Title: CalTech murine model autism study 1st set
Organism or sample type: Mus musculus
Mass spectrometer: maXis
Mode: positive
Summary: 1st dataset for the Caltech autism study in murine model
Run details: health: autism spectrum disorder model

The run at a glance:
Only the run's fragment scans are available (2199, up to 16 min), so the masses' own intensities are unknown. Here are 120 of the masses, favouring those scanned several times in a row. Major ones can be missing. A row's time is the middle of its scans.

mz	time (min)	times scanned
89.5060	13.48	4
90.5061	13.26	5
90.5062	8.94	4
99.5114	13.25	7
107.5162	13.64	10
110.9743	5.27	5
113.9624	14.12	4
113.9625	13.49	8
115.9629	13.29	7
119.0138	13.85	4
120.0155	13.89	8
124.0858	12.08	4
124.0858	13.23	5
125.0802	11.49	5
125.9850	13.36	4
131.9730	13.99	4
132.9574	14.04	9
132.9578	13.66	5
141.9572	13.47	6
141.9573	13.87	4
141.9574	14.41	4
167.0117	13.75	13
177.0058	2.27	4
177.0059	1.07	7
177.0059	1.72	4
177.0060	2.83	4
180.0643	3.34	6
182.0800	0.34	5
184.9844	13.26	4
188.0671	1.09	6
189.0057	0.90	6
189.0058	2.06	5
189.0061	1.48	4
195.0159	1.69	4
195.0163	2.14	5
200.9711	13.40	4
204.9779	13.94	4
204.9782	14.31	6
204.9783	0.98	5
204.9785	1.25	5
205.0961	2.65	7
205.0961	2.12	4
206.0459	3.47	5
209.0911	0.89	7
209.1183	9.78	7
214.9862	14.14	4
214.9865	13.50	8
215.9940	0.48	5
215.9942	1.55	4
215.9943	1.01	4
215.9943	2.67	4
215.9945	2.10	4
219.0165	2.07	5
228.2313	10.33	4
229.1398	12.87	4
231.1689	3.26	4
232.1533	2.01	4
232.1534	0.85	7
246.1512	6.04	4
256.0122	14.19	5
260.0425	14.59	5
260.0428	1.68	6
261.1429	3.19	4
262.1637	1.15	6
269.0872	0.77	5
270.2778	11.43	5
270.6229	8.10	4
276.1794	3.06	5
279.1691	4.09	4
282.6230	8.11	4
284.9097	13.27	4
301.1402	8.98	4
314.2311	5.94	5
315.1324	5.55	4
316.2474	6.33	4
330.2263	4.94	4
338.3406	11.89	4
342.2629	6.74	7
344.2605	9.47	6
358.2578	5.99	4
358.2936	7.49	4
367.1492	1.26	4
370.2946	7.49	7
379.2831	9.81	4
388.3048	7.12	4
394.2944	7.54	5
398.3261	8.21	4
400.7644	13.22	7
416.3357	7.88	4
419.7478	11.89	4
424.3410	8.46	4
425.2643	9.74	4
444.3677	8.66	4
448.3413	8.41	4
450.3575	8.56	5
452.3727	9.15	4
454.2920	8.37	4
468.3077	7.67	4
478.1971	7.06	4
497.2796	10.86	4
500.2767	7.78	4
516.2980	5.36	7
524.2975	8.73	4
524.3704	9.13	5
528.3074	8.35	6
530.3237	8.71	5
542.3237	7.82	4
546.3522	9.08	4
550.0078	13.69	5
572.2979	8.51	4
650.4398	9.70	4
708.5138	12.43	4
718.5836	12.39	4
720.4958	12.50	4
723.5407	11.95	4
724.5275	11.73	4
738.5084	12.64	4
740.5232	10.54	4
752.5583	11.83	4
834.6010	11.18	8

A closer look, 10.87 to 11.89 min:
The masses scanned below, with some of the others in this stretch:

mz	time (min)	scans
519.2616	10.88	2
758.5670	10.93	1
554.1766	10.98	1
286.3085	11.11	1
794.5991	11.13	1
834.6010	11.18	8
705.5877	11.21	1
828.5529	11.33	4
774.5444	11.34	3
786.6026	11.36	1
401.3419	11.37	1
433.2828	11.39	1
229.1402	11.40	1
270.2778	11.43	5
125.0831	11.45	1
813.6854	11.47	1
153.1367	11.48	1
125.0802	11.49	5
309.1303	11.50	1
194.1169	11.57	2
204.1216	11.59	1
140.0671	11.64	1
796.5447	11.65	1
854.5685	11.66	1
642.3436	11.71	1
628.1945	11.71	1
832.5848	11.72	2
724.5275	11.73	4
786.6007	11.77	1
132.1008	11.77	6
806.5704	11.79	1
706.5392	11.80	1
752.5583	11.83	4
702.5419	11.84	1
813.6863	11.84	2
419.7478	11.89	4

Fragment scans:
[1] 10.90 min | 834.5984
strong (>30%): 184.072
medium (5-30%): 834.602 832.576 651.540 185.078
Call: Lipid PC 40:6 (C48H84NO8P, [M+H]+); chains and positions are not fixed.
Peak formulas, by exact mass: 184.072 = C5H15NO4P+ | 834.602 = C48H85NO8P+ precursor

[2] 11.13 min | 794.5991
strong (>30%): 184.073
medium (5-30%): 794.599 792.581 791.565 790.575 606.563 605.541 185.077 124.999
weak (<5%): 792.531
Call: Ion C46H85NO7P+, likely [M+H]+ of C46H84NO7P; structure open. Class: Glycerophospholipids. A better scan would help confirm this.
Peak formulas, by exact mass: 124.999 = C2H6O4P+ | 184.073 = C5H15NO4P+ | 794.599 = C46H85NO7P+ precursor

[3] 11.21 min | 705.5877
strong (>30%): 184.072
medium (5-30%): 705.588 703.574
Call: Lipid: SM 34:0;O2 (C39H81N2O6P, [M+H]+). Only the total of carbons and double bonds is known.
Peak formulas, by exact mass: 184.072 = C5H15NO4P+ | 705.588 = C39H82N2O6P+ precursor

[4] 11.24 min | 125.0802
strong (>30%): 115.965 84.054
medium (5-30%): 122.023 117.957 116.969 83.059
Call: Reads as inorganic or metal-containing ion. A better scan would help confirm this.

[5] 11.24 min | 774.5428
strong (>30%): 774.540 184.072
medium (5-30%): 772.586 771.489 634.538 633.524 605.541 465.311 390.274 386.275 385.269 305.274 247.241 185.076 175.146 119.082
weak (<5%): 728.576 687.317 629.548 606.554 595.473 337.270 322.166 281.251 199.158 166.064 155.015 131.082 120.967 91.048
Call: Tentative composition C45H77NO7P+.
Peak formulas, by exact mass: 120.967 = C2H2O4P+ | 166.064 = C12H8N+ | 175.146 = C13H19+ | 184.072 = C5H15NO4P+ | 247.241 = C18H31+ | 337.270 = C21H37O3+ | 385.269 = C18H42O6P+ | 390.274 = C20H41NO4P+ | 465.311 = C27H46O4P+ | 629.548 = C41H73O4+ | 774.540 = C45H77NO7P+ precursor

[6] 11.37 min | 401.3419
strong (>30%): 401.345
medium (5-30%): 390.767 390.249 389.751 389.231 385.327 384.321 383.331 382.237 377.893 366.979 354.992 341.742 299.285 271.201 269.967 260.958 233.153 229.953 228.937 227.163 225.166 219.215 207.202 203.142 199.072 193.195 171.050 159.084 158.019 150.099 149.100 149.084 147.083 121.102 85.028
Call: Precursor loses H2O to 383.331.

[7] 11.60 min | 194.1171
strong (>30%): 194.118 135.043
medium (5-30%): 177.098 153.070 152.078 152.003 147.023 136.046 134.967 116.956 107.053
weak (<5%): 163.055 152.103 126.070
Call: Tentative composition C11H16NO2+.

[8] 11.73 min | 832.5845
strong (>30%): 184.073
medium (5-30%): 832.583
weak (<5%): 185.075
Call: [M+H]+ of PC 40:7, C48H82NO8P (rule-based lipid annotation).
Peak formulas, by exact mass: 184.073 = C5H15NO4P+ | 832.583 = C48H83NO8P+ precursor

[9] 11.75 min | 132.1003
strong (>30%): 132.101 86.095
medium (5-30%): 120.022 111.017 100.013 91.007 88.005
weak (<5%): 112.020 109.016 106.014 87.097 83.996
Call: Precursor loses CH2O2 to 86.095.

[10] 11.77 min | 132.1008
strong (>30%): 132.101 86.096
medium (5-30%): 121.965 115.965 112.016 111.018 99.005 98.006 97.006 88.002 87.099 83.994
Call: Ion C6H14NO2+, likely [M+H]+ of C6H13NO2; structure open. A better scan would help confirm this.
Chance of each structure for C6H13NO2 [M+H]+: Leucine, CC(C)CC(N)C(=O)O, p=45% | Isoleucine, CCC(C)C(N)C(=O)O, p=6% | something else, p=49%
Peak formulas, by exact mass: 86.096 = C5H12N+ | 132.101 = C6H14NO2+ precursor

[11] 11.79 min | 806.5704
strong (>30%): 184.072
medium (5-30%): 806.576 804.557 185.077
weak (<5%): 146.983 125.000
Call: Ion C46H81NO8P+, likely [M+H]+ of C46H80NO8P; structure open.
Peak formulas, by exact mass: 125.000 = C2H6O4P+ | 146.983 = C4H4O4P+ | 184.072 = C5H15NO4P+

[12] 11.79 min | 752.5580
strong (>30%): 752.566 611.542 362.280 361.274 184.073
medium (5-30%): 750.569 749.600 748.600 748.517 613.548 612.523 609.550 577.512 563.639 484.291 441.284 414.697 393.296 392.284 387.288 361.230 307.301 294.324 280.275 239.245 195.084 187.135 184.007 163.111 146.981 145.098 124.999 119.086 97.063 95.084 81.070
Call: Unknown.

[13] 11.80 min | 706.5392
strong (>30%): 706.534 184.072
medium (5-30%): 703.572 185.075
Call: Lipid: PC 30:0 (C38H76NO8P, [M+H]+).
Peak formulas, by exact mass: 184.072 = C5H15NO4P+ | 706.534 = C38H77NO8P+ precursor

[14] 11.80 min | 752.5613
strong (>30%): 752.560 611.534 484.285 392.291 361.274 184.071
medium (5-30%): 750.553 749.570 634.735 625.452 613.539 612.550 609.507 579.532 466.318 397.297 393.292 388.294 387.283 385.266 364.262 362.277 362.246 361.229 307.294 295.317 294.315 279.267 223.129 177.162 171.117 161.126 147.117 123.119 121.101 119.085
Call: No annotation.

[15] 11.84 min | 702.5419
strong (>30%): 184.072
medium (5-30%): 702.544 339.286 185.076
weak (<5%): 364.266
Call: Composition C39H77NO7P+; not identified further. A better scan would help confirm this.
Peak formulas, by exact mass: 184.072 = C5H15NO4P+ | 339.286 = C21H39O3+ | 702.544 = C39H77NO7P+ precursor

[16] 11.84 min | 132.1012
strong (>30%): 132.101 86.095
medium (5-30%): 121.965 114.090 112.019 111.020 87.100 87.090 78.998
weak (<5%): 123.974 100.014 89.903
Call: Tentatively Leucine, CC(C)CC(N)C(=O)O or a related isomer (C6H13NO2, [M+H]+). A better scan would help confirm this.
Peak formulas, by exact mass: 86.095 = C5H12N+ | 114.090 = C6H12NO+ | 132.101 = C6H14NO2+ precursor

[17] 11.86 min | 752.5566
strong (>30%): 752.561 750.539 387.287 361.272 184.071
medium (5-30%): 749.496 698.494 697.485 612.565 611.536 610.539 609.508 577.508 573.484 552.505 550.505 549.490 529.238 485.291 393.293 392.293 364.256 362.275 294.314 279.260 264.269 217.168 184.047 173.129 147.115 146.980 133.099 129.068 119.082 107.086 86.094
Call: Precursor loses C2H8NO4P to 611.536.

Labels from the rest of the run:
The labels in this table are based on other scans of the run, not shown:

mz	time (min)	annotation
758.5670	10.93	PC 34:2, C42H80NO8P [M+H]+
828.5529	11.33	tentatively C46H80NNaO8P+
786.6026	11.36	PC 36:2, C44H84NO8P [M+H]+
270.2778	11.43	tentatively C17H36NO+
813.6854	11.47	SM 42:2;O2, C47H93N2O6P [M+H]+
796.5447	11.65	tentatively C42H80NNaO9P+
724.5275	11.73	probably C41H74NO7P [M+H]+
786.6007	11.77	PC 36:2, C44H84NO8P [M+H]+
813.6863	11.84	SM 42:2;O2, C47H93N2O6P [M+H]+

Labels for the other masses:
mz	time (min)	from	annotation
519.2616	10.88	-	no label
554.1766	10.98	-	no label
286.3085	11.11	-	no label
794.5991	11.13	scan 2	probably C46H84NO7P [M+H]+
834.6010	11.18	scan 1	PC 40:6, C48H84NO8P [M+H]+
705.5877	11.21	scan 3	SM 34:0;O2, C39H81N2O6P [M+H]+
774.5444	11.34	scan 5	tentatively C45H77NO7P+
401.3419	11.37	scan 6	no label
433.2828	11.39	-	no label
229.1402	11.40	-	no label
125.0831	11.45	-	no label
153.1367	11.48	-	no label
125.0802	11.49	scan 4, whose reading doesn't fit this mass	no label
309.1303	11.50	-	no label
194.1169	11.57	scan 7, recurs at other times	tentatively C11H16NO2+ (perhaps background, or a peak's tail)
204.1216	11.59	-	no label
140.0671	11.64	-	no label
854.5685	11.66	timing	probably [M+Na]+ of the molecule that gives 832.5848 (PC 40:7)
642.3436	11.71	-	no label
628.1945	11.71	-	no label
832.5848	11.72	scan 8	PC 40:7, C48H82NO8P [M+H]+
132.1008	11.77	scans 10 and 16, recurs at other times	tentatively Leucine or an isomer, C6H13NO2 [M+H]+ (perhaps background, or a peak's tail)
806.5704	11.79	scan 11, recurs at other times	probably C46H80NO8P [M+H]+ (perhaps background, or a peak's tail)
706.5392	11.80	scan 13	PC 30:0, C38H76NO8P [M+H]+
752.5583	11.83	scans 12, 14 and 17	no label
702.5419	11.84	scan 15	probably C39H77NO7P+
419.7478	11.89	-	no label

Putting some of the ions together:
- At 11.72 min, 2 masses probably come from one molecule, PC 40:7 (C48H82NO8P): 832.5848 [M+H]+ and 854.5685 [M+Na]+.